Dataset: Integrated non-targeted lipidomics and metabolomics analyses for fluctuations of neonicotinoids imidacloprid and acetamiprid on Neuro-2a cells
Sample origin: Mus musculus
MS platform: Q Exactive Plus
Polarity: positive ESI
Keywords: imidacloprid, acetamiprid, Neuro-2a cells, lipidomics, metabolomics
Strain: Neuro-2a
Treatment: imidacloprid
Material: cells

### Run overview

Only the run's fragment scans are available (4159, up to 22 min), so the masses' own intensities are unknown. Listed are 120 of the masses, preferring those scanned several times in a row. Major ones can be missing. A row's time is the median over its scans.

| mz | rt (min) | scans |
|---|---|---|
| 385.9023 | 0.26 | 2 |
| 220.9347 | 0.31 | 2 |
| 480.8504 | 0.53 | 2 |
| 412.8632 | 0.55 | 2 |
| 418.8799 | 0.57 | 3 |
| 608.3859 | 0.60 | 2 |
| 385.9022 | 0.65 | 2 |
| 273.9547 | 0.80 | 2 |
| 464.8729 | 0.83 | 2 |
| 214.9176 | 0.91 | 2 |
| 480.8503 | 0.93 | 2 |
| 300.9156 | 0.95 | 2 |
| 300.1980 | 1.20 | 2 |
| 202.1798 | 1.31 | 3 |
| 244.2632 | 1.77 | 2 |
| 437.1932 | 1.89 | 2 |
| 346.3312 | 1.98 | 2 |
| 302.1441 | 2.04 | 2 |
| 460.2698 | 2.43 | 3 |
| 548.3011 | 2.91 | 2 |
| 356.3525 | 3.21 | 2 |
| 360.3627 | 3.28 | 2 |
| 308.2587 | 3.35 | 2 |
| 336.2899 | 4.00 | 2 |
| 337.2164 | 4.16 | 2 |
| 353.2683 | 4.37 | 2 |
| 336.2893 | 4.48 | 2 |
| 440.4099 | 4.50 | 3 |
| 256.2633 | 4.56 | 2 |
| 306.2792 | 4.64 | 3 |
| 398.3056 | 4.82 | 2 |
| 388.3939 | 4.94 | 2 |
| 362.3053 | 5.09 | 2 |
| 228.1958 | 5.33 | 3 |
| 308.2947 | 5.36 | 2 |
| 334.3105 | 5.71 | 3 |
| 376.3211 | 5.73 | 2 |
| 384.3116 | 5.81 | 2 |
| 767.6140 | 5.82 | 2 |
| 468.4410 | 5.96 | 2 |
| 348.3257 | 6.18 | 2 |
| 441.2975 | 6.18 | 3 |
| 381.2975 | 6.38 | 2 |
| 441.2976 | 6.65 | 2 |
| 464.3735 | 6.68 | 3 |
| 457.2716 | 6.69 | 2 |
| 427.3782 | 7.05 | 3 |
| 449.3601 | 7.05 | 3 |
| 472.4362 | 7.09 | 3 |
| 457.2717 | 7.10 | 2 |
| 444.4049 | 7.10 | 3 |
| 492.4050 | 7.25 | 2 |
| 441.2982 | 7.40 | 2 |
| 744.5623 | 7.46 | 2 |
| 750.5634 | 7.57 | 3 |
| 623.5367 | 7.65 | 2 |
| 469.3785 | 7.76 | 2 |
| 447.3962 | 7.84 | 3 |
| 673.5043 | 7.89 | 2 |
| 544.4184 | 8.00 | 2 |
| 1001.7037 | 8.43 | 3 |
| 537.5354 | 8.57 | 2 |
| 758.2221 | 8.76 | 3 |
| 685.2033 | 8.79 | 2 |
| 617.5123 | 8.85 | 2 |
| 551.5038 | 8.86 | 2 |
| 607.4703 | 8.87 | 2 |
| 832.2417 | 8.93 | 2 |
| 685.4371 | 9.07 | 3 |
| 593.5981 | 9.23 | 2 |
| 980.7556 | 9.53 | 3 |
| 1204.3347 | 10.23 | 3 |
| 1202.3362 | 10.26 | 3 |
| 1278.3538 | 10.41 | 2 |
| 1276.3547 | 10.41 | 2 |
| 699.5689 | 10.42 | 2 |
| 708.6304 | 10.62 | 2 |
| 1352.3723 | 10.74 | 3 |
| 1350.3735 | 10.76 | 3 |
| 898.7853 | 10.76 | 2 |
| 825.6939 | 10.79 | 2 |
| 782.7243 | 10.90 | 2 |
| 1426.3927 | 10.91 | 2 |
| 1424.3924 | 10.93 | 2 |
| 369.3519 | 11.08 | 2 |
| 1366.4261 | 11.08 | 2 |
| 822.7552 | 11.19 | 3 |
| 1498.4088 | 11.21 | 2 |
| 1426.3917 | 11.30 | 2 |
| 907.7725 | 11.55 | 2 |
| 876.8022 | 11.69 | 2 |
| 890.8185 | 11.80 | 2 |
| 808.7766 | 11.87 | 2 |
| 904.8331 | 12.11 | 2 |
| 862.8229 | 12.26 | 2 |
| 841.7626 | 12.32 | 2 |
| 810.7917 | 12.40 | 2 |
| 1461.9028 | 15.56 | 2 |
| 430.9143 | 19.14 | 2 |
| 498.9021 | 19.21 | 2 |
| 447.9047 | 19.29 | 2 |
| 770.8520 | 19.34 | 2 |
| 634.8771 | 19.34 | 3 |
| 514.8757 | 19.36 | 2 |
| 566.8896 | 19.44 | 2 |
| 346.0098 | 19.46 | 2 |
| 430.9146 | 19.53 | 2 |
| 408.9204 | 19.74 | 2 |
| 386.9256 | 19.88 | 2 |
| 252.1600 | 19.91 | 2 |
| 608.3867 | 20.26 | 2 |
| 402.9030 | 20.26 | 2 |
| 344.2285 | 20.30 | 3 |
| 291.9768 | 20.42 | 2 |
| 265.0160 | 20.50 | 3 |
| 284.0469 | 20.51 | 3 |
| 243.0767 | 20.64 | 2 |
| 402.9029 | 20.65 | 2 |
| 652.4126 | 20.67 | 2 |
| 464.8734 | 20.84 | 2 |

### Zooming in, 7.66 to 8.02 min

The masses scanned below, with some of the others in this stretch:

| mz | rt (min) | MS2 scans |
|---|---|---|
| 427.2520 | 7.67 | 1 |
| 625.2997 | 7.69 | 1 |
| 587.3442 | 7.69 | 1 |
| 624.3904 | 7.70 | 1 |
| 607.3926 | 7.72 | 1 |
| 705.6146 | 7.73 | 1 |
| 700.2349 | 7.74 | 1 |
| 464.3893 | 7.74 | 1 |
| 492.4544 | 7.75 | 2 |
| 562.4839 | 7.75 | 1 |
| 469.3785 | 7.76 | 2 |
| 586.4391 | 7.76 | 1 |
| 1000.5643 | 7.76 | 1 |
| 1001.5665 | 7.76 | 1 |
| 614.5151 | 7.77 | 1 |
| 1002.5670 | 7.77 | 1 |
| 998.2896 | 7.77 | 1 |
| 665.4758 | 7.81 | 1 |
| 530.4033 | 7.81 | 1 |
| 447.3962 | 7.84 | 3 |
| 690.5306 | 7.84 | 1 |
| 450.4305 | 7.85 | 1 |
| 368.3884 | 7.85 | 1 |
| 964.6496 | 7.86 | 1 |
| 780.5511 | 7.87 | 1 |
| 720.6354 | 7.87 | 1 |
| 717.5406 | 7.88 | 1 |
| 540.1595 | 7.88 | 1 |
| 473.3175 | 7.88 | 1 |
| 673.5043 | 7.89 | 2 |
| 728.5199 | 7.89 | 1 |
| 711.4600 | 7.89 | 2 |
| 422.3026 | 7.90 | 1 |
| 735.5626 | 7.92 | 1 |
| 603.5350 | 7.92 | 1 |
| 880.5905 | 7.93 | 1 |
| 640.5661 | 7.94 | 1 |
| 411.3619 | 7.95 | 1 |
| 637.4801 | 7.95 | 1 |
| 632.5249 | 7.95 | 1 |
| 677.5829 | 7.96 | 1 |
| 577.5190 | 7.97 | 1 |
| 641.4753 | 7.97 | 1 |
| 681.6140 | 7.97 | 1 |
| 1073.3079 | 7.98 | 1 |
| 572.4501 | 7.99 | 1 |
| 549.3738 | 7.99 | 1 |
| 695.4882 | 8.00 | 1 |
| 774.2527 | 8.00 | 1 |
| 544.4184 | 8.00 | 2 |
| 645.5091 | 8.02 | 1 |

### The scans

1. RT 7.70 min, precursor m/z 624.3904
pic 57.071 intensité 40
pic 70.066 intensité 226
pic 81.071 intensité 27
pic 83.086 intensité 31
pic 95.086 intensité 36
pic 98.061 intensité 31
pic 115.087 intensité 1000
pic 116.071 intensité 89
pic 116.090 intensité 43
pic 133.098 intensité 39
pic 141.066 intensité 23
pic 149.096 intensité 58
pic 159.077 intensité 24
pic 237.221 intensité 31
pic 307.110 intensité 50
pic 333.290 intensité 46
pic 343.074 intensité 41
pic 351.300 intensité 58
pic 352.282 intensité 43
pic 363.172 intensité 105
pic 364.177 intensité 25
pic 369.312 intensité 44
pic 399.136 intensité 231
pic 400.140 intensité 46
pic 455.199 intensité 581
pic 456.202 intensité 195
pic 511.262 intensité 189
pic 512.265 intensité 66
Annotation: Low-mass fragments fit 116.071 C5H10NO2+, 115.087 C5H11N2O+, 70.066 C4H8N+. Possible markers: 70.066 (proline immonium). No formula scored well. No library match.

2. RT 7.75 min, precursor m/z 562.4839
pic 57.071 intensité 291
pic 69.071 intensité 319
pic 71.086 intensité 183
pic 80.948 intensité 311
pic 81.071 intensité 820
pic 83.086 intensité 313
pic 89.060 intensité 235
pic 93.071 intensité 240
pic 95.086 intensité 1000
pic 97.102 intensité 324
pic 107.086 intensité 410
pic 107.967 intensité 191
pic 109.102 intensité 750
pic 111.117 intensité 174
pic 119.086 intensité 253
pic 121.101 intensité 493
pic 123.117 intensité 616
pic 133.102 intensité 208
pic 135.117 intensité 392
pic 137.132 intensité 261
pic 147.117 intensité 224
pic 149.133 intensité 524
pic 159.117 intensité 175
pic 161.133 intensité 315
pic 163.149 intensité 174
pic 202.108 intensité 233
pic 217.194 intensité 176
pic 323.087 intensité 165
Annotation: Low-mass fragments fit 163.149 C12H19+, 161.133 C12H17+, 159.117 C12H15+, 149.133 C11H17+, 147.117 C11H15+, 137.132 C10H17+, 135.117 C10H15+, 133.102 C10H13+, 121.101 C9H13+, 119.086 C9H11+, 111.117 C8H15+, 109.102 C8H13+, 107.086 C8H11+, 97.102 C7H13+, 95.086 C7H11+, 93.071 C7H9+, 89.060 C4H9O2+, 83.086 C6H11+, 81.071 C6H9+, 71.086 C5H11+, 69.071 C5H9+, 57.071 C4H9+. Possible markers: 89.060 (polyethylene glycol unit). No formula scored well. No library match.

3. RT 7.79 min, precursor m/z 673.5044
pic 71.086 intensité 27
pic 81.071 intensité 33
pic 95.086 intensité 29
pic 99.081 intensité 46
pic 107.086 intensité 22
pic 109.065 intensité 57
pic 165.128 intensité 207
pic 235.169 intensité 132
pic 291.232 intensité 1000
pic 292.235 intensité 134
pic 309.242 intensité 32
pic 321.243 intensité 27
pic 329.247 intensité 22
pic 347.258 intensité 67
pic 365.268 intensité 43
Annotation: Tentatively CCCCCc1cc(C)c(CCCCCCCCC(=O)OCC(CO)OC(=O)CCCCCCCCc2oc(CCCCC)cc2C)o1 or a related isomer (C41H68O7, [M+H]+). Confidence 0.52. Likely class: Fatty Acyls.
Peak formulas, by exact mass: 99.081 = C6H11O+ | 109.065 = C7H9O+ | 165.128 = C11H17O+ | 235.169 = C15H23O2+ | 291.232 = C19H31O2+ | 347.258 = C22H35O3+ | 365.268 = C22H37O4+
Chance of each structure for C41H68O7 [M+H]+: CCCCCc1cc(C)c(CCCCCCCCC(=O)OCC(CO)OC(=O)CCCCCCCCc2oc(CCCCC)cc2C)o1, p=41% | CCCCCc1cc(C)c(CCCCCCCCC(=O)OCC(CO)OC(=O)CCCCCCCCCCc2oc(CCC)cc2C)o1, p=4% | none of these, p=55%

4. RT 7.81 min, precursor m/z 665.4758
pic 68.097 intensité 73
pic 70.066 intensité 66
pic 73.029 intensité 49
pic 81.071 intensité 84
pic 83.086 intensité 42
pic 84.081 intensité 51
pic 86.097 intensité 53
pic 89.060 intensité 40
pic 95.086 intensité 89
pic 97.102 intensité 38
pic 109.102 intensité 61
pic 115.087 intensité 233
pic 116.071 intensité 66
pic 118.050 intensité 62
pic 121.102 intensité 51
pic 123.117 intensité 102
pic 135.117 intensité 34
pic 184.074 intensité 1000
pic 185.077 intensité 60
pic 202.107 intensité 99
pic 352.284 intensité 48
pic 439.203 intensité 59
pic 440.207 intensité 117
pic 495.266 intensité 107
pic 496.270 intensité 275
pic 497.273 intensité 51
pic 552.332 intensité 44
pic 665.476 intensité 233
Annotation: Low-mass fragments fit 121.102 C9H13+, 118.050 C4H8NO3+, 116.071 C5H10NO2+, 115.087 C5H11N2O+, 109.102 C8H13+, 95.086 C7H11+, 86.097 C5H12N+, 84.081 C5H10N+, 81.071 C6H9+, 70.066 C4H8N+. No formula scored well. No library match.

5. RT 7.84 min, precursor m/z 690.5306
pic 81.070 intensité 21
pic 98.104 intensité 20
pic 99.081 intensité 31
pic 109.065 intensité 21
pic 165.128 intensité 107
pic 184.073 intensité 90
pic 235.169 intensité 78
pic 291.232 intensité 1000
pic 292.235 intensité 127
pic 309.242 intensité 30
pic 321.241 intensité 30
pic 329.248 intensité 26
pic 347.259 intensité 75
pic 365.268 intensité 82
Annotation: Appears at about the same time as scan 3, and together they fit one molecule, C41H68O7, as [M+H]+ there and [M+NH4]+ here. So this ion is probably C41H72NO7+.
Peak formulas, by exact mass: 165.128 = C11H17O+ | 235.169 = C15H23O2+ | 291.232 = C19H31O2+ | 347.259 = C22H35O3+
Chance of each structure for C41H68O7 [M+NH4]+: CCCCCc1cc(C)c(CCCCCCCCC(=O)OCC(CO)OC(=O)CCCCCCCCc2oc(CCCCC)cc2C)o1, p=27% | CCCCCc1cc(C)c(CCCCCCCCC(=O)OCC(CO)OC(=O)CCCCCCCCCCc2oc(CCC)cc2C)o1, p=20% | CCCCCc1cc(C)c(CCCCCCCCC(=O)OC(CO)COC(=O)CCCCCCCCCCc2oc(CCC)cc2C)o1, p=8% | none of these, p=45%

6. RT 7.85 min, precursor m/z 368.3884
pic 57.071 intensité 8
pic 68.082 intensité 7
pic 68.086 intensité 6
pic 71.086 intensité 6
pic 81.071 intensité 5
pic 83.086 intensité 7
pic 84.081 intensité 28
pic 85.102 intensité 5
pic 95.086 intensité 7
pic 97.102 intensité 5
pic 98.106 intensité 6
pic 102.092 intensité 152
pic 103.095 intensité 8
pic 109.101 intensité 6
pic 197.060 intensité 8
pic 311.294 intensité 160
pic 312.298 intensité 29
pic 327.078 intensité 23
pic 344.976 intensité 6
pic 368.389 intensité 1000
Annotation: Low-mass fragments fit 102.092 C5H12NO+, 84.081 C5H10N+. Possible markers: 84.081 (lysine or pipecolate immonium). No formula scored well. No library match.

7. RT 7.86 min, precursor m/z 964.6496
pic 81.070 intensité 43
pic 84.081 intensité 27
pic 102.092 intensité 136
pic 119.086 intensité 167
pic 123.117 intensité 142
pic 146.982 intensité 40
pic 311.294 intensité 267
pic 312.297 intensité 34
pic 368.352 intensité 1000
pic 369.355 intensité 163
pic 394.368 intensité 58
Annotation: Low-mass fragments fit 119.086 C9H11+, 102.092 C5H12NO+. No formula scored well. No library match.

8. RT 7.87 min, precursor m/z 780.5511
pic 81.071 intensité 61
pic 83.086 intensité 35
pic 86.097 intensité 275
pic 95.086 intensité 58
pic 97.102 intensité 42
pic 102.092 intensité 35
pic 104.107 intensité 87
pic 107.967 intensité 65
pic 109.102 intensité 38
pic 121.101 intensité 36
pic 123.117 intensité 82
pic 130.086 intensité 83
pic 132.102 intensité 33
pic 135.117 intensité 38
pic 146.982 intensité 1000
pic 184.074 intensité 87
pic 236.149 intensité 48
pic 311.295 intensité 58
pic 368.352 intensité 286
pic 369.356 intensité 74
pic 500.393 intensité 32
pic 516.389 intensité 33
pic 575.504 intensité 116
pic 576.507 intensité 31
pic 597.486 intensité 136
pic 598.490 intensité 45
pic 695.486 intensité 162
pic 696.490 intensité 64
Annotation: Ion C42H80NNaO8P+, likely [M+Na]+ of C42H80NO8P; structure open. Confidence 0.80. Likely class: Glycerophospholipids.
Peak formulas, by exact mass: 81.071 = C6H9+ | 86.097 = C5H12N+ | 95.086 = C7H11+ | 97.102 = C7H13+ | 104.107 = C5H14NO+ | 130.086 = C6H12NO2+ | 146.982 = C2H5NaO4P+ | 236.149 = C10H22NO5+ | 311.295 = C20H39O2+ | 368.352 = C23H46NO2+

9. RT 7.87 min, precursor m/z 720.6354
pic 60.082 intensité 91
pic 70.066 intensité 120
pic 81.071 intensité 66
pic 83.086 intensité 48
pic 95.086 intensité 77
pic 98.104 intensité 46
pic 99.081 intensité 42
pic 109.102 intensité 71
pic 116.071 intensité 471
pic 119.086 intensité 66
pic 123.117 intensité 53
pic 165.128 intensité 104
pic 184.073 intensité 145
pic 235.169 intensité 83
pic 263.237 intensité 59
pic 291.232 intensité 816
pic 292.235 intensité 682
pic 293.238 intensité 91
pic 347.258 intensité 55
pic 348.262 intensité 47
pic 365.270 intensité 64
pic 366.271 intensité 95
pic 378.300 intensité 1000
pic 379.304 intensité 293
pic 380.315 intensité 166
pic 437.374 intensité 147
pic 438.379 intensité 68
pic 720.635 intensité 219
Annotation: Low-mass fragments fit 119.086 C9H11+, 116.071 C5H10NO2+, 109.102 C8H13+, 95.086 C7H11+, 81.071 C6H9+, 70.066 C4H8N+, 60.082 C3H10N+. No formula scored well. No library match.

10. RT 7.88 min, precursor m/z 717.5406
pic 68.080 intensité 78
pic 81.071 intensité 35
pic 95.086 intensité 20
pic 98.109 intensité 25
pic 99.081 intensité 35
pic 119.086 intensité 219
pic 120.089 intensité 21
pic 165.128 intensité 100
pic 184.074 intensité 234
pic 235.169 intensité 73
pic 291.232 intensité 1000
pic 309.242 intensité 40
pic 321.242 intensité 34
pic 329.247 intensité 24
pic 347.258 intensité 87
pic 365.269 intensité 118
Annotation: Low-mass fragments fit 119.086 C9H11+. Tentative formulas, best first: C42H73N2O7+ 0.34. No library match.

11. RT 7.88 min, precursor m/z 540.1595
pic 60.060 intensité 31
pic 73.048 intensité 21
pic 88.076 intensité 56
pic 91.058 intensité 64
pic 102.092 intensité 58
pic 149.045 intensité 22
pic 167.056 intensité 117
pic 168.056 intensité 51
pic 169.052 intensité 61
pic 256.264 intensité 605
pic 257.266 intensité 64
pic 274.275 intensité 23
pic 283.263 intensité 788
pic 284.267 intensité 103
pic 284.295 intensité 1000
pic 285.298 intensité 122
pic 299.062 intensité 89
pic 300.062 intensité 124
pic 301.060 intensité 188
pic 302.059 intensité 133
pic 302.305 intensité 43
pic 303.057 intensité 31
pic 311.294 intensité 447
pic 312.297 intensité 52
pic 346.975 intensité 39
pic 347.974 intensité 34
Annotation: Low-mass fragments fit 102.092 C5H12NO+, 88.076 C4H10NO+. No formula scored well. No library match.

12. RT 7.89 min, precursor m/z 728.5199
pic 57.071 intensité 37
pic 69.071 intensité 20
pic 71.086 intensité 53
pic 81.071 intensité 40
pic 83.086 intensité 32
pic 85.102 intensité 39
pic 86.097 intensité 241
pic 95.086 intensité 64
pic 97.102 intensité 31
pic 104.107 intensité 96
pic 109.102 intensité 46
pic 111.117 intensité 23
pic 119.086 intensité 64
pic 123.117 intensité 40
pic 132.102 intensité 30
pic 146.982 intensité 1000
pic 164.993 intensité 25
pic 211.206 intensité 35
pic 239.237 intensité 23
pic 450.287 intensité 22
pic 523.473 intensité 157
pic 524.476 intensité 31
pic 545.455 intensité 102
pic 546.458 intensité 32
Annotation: Ion C38H76NNaO8P+, likely [M+Na]+ of C38H76NO8P; structure open. Confidence 0.90. Likely class: Glycerophospholipids.
Peak formulas, by exact mass: 71.086 = C5H11+ | 86.097 = C5H12N+ | 95.086 = C7H11+ | 104.107 = C5H14NO+ | 109.102 = C8H13+ | 119.086 = C9H11+ | 146.982 = C2H5NaO4P+ | 545.455 = C33H62NaO4+ (loss of C5H14NO4P)

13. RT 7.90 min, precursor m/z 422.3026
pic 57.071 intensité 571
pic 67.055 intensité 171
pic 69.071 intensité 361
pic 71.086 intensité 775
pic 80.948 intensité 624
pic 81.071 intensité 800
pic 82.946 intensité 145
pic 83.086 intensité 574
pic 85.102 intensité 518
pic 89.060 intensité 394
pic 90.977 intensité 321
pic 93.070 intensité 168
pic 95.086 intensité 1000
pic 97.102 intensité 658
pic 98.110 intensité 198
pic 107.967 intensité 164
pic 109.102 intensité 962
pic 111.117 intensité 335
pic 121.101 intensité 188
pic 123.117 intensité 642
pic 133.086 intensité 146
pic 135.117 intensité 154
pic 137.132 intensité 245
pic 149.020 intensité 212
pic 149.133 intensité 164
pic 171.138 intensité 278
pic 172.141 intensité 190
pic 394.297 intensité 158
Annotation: Ion formula probably C23H45KNO3+. This ion alone may not settle the call. Confidence 0.89.
Peak formulas, by exact mass: 57.071 = C4H9+ | 67.055 = C5H7+ | 69.071 = C5H9+ | 71.086 = C5H11+ | 81.071 = C6H9+ | 83.086 = C6H11+ | 85.102 = C6H13+ | 93.070 = C7H9+ | 95.086 = C7H11+ | 97.102 = C7H13+ | 109.102 = C8H13+ | 111.117 = C8H15+ | 121.101 = C9H13+ | 135.117 = C10H15+ | 137.132 = C10H17+ | 149.133 = C11H17+ | 171.138 = C10H19O2+

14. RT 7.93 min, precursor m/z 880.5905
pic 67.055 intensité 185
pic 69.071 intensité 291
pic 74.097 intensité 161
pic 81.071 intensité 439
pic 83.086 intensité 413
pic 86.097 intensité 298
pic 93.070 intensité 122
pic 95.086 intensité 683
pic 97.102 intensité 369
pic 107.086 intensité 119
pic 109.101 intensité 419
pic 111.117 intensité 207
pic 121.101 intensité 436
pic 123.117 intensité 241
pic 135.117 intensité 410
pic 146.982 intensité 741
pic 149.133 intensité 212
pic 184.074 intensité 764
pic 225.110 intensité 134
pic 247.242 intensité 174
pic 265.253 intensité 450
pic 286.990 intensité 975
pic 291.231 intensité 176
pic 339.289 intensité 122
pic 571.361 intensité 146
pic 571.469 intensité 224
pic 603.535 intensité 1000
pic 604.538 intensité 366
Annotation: Ion formula probably C45H87NO13P+. Confidence 0.67.
Peak formulas, by exact mass: 67.055 = C5H7+ | 69.071 = C5H9+ | 81.071 = C6H9+ | 83.086 = C6H11+ | 93.070 = C7H9+ | 95.086 = C7H11+ | 97.102 = C7H13+ | 107.086 = C8H11+ | 109.101 = C8H13+ | 111.117 = C8H15+ | 121.101 = C9H13+ | 135.117 = C10H15+ | 149.133 = C11H17+ | 184.074 = C5H15NO4P+ | 247.242 = C18H31+ | 265.253 = C18H33O+ | 571.361 = C27H56O10P+ | 603.535 = C39H71O4+

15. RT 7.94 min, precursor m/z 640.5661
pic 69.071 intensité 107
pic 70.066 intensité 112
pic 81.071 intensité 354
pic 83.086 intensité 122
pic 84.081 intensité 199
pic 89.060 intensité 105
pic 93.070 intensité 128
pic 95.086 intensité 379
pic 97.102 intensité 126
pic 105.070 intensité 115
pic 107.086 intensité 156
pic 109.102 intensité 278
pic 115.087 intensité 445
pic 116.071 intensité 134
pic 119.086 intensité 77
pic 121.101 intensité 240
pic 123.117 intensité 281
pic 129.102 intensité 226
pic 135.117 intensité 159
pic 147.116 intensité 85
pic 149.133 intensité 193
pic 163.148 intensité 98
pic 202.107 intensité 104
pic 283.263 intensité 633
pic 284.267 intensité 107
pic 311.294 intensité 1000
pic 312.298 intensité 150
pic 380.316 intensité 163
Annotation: Low-mass fragments fit 163.148 C12H19+, 149.133 C11H17+, 135.117 C10H15+, 121.101 C9H13+, 119.086 C9H11+, 116.071 C5H10NO2+, 115.087 C5H11N2O+, 109.102 C8H13+, 107.086 C8H11+, 105.070 C8H9+, 97.102 C7H13+, 95.086 C7H11+, 93.070 C7H9+, 89.060 C4H9O2+, 84.081 C5H10N+, 83.086 C6H11+, 81.071 C6H9+, 70.066 C4H8N+, 69.071 C5H9+. Possible markers: 84.081 (lysine or pipecolate immonium). No formula scored well. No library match.

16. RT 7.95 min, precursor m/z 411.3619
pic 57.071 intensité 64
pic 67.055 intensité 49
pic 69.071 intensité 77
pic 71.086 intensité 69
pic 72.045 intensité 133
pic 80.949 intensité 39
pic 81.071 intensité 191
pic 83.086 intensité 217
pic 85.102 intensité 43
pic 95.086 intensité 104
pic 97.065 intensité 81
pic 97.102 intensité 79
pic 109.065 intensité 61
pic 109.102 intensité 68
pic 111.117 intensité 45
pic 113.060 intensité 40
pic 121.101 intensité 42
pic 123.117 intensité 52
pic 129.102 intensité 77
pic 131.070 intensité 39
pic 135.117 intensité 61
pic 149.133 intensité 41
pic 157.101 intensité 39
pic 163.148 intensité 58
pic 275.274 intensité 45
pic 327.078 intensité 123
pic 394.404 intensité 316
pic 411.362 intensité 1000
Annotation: Low-mass fragments fit 163.148 C12H19+, 157.101 C12H13+, 149.133 C11H17+, 135.117 C10H15+, 129.102 C6H13N2O+, 121.101 C9H13+, 113.060 C6H9O2+, 111.117 C8H15+, 109.102 C8H13+, 109.065 C7H9O+, 97.102 C7H13+, 97.065 C6H9O+, 95.086 C7H11+, 85.102 C6H13+, 83.086 C6H11+, 81.071 C6H9+, 72.045 C3H6NO+, 71.086 C5H11+, 69.071 C5H9+, 67.055 C5H7+, 57.071 C4H9+. No formula scored well. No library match.

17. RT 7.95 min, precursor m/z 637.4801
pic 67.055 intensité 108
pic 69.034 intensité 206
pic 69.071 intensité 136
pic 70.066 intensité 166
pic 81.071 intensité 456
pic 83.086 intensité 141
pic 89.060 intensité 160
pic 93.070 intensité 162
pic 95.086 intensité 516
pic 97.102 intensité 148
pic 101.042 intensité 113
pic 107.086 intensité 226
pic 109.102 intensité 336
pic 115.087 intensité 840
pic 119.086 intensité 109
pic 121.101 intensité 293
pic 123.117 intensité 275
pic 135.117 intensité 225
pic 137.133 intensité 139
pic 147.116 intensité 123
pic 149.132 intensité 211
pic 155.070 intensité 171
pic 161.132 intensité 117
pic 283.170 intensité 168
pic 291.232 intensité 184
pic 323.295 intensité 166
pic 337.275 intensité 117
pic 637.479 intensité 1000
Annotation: Low-mass fragments fit 149.132 C11H17+, 137.133 C10H17+, 135.117 C10H15+, 121.101 C9H13+, 119.086 C9H11+, 115.087 C5H11N2O+, 109.102 C8H13+, 107.086 C8H11+, 97.102 C7H13+, 95.086 C7H11+, 93.070 C7H9+, 89.060 C4H9O2+, 83.086 C6H11+, 81.071 C6H9+, 70.066 C4H8N+, 69.071 C5H9+, 69.034 C4H5O+, 67.055 C5H7+. Possible markers: 89.060 (polyethylene glycol unit), 70.066 (proline immonium). Tentative formulas, best first: C36H65N2O7+ 0.13. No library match.

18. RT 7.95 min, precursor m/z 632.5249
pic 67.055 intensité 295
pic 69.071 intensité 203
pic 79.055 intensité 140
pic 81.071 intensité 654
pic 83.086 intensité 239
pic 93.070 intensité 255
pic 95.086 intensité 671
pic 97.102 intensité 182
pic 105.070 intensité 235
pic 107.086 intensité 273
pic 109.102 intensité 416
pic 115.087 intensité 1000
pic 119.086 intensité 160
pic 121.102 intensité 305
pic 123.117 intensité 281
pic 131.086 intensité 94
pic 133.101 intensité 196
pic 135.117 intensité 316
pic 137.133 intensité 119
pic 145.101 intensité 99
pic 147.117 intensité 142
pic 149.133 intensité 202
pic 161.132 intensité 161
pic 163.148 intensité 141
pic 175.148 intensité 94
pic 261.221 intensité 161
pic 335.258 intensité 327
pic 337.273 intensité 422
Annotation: Level 3: DG 18:2_18:3 | C39H66O5 | [M+NH4]+.
Peak formulas, by exact mass: 67.055 = C5H7+ | 69.071 = C5H9+ | 79.055 = C6H7+ | 81.071 = C6H9+ | 83.086 = C6H11+ | 93.070 = C7H9+ | 95.086 = C7H11+ | 97.102 = C7H13+ | 105.070 = C8H9+ | 107.086 = C8H11+ | 109.102 = C8H13+ | 119.086 = C9H11+ | 121.102 = C9H13+ | 131.086 = C10H11+ | 133.101 = C10H13+ | 135.117 = C10H15+ | 137.133 = C10H17+ | 145.101 = C11H13+ | 147.117 = C11H15+ | 149.133 = C11H17+ | 161.132 = C12H17+ | 163.148 = C12H19+ | 175.148 = C13H19+ | 261.221 = C18H29O+ | 335.258 = C21H35O3+ | 337.273 = C21H37O3+

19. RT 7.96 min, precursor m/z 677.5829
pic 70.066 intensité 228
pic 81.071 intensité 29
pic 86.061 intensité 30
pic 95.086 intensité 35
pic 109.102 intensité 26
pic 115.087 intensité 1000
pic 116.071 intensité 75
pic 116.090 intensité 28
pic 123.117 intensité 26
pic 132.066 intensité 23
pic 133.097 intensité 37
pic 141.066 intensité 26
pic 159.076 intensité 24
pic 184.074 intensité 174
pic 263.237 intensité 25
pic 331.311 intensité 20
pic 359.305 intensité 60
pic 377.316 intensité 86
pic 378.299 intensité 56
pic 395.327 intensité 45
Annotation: Tentatively CCCC=CCC=CCCCCCCCC(=O)OC(CCCCCCCCCCC)CCCCCCCC(=O)NC(CCCN)C(=O)O or a related isomer (C41H76N2O5, [M+H]+). Confidence 0.53.
Peak formulas, by exact mass: 70.066 = C4H8N+ | 115.087 = C5H11N2O+ | 116.071 = C5H10NO2+ | 359.305 = C23H39N2O+ | 377.316 = C23H41N2O2+ | 395.327 = C23H43N2O3+

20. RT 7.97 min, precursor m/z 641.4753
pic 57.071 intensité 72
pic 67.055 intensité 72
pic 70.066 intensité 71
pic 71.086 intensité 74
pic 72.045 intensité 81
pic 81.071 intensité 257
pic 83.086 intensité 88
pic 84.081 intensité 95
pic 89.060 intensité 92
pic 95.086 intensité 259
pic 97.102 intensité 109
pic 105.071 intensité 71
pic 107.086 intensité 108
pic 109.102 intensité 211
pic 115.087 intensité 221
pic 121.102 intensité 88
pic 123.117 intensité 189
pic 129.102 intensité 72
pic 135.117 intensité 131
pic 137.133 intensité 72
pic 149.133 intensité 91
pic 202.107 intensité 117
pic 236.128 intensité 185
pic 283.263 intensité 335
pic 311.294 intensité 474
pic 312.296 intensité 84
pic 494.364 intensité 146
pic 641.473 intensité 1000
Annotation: Low-mass fragments fit 149.133 C11H17+, 137.133 C10H17+, 135.117 C10H15+, 121.102 C9H13+, 115.087 C5H11N2O+, 109.102 C8H13+, 107.086 C8H11+, 105.071 C8H9+, 97.102 C7H13+, 95.086 C7H11+, 89.060 C4H9O2+, 84.081 C5H10N+, 83.086 C6H11+, 81.071 C6H9+, 72.045 C3H6NO+, 71.086 C5H11+, 70.066 C4H8N+, 67.055 C5H7+, 57.071 C4H9+. Possible markers: 89.060 (polyethylene glycol unit), 84.081 (lysine or pipecolate immonium), 70.066 (proline immonium). No formula scored well. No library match.

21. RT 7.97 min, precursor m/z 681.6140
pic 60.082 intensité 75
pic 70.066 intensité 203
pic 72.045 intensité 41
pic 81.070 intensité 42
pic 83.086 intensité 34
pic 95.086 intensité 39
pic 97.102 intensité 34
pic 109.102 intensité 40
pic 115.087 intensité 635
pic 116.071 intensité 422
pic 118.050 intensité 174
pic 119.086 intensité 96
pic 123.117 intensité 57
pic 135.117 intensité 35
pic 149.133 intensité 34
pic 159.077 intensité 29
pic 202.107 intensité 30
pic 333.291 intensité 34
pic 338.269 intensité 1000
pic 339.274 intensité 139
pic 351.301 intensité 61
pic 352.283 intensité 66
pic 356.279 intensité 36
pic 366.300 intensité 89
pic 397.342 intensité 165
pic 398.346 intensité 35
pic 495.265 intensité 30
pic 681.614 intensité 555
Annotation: Ion C41H81N2O5+, likely [M+H]+ of C41H80N2O5; structure open. Confidence 0.92. Likely class: Carboxylic acids and derivatives.
Peak formulas, by exact mass: 60.082 = C3H10N+ | 70.066 = C4H8N+ | 72.045 = C3H6NO+ | 81.070 = C6H9+ | 109.102 = C8H13+ | 115.087 = C5H11N2O+ | 116.071 = C5H10NO2+ | 118.050 = C4H8NO3+ | 119.086 = C9H11+ | 338.269 = C20H36NO3+ | 351.301 = C21H39N2O2+ | 366.300 = C22H40NO3+ | 397.342 = C23H45N2O3+ | 681.614 = precursor
Chance of each structure for C41H80N2O5 [M+H]+: 5-amino-2-(8-icosanoyloxyhexadecanoylamino)pentanoic acid, CCCCCCCCCCCCCCCCCCCC(=O)OC(CCCCCCCC)CCCCCCC(=O)NC(CCCN)C(=O)O, p=13% | CCCCCCCCCCCCCCCCCC(=O)OC(CCCCCCCCC)CCCCCCCC(=O)NC(CCCN)C(=O)O, p=10% | CCCCCCCCCCCCCCCCCC(=O)OC(CCCCCCCCCCCCCCC)CC(=O)NC(CCCN)C(=O)O, p=5% | CCCCCCCCCCCCCCCCCCCCC(=O)OC(CCCCCCC)CCCCCCC(=O)NC(CCCN)C(=O)O, p=5% | none of these, p=67%

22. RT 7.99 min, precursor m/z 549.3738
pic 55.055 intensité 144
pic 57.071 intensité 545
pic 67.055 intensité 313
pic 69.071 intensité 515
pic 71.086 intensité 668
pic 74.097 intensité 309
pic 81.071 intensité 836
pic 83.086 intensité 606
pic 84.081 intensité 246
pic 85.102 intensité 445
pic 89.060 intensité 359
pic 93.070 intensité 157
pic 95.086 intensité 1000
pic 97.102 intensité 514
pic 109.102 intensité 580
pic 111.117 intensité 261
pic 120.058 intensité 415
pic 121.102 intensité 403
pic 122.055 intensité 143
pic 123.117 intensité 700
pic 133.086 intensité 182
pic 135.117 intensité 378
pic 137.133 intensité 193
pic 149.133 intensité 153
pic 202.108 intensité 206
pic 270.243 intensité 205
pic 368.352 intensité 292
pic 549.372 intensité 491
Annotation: Low-mass fragments fit 149.133 C11H17+, 137.133 C10H17+, 135.117 C10H15+, 133.086 C6H13O3+, 121.102 C9H13+, 111.117 C8H15+, 109.102 C8H13+, 97.102 C7H13+, 95.086 C7H11+, 93.070 C7H9+, 89.060 C4H9O2+, 85.102 C6H13+, 84.081 C5H10N+, 83.086 C6H11+, 81.071 C6H9+, 74.097 C4H12N+, 71.086 C5H11+, 69.071 C5H9+, 67.055 C5H7+, 57.071 C4H9+, 55.055 C4H7+. Possible markers: 133.086 (polyethylene glycol unit), 89.060 (polyethylene glycol unit), 84.081 (lysine or pipecolate immonium). Tentative formulas, best first: C27H53N2O9+ 0.49. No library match.

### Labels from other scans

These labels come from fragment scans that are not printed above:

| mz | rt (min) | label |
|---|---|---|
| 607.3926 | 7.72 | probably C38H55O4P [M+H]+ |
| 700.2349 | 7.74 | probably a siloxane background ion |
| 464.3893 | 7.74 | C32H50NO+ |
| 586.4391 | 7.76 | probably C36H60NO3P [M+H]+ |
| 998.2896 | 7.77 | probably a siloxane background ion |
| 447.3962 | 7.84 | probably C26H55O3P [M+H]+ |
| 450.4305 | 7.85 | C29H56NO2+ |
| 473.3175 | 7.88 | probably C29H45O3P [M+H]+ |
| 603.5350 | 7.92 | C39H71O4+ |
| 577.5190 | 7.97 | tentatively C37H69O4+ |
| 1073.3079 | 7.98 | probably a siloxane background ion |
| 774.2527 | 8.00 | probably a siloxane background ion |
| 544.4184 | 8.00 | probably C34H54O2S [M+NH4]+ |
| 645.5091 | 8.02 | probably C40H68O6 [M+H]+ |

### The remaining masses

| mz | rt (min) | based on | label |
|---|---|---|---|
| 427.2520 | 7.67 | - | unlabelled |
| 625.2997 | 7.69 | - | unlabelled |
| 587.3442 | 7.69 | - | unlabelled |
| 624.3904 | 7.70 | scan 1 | unlabelled |
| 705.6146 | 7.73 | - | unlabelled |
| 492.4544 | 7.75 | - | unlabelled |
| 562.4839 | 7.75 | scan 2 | unlabelled |
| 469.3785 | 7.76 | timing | probably [M+Na]+ of the molecule that gives 447.3962 (C26H55O3P) |
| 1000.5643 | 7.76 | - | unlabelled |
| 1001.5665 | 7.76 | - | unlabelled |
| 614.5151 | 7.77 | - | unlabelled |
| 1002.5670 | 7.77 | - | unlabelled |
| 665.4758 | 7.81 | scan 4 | unlabelled |
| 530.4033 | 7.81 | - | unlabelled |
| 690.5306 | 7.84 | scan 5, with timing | probably [M+NH4]+ of the molecule that gives 673.5043 (C41H68O7) |
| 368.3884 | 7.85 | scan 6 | unlabelled |
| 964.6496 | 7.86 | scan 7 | unlabelled |
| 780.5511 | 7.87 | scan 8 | probably C42H80NO8P [M+Na]+ |
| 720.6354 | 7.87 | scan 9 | unlabelled |
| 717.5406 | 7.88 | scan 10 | unlabelled |
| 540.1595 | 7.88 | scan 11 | unlabelled |
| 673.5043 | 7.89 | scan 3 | tentatively CCCCCc1cc(C)c(CCCCCCCCC(=O)OCC(CO)OC(=O)CCCCCCCCc2oc(CCCCC)cc2C)o1 or an isomer, C41H68O7 [M+H]+ |
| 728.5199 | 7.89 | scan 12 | probably C38H76NO8P [M+Na]+ |
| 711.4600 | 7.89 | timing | probably [M+K]+ of the molecule that gives 673.5043 (C41H68O7) |
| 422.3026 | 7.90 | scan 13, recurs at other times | tentatively C23H45KNO3+ (perhaps background, or a peak's tail) |
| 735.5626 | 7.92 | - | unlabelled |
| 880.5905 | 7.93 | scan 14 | tentatively C45H87NO13P+ |
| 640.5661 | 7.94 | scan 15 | unlabelled |
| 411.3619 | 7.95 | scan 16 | unlabelled |
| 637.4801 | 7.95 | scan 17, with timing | probably [M+Na]+ of the molecule that gives 632.5249 (DG 18:2_18:3) |
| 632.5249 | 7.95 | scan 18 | DG 18:2_18:3, C39H66O5 [M+NH4]+ |
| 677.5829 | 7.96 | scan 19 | tentatively CCCC=CCC=CCCCCCCCC(=O)OC(CCCCCCCCCCC)CCCCCCCC(=O)NC(CCCN)C(=O)O or an isomer, C41H76N2O5 [M+H]+ |
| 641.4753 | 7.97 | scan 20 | unlabelled |
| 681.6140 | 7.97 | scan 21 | probably C41H80N2O5 [M+H]+ |
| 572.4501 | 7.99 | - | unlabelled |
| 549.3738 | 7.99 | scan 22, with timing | probably [M+Na]+ of the molecule that gives 544.4184 (C34H54O2S) |
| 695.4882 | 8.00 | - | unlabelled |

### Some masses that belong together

- At 7.84 min, 2 masses probably come from one molecule, C26H55O3P: 447.3962 [M+H]+ and 469.3785 [M+Na]+.
- At 7.89 min, 3 masses probably come from one molecule, tentatively CCCCCc1cc(C)c(CCCCCCCCC(=O)OCC(CO)OC(=O)CCCCCCCCc2oc(CCCCC)cc2C)o1 or an isomer (C41H68O7): 673.5043 [M+H]+, 690.5306 [M+NH4]+ and 711.4600 [M+K]+.
- At 7.95 min, 2 masses probably come from one molecule, DG 18:2_18:3 (C39H66O5): 632.5249 [M+NH4]+ and 637.4801 [M+Na]+.
- At 8.00 min, 2 masses probably come from one molecule, C34H54O2S: 544.4184 [M+NH4]+ and 549.3738 [M+Na]+.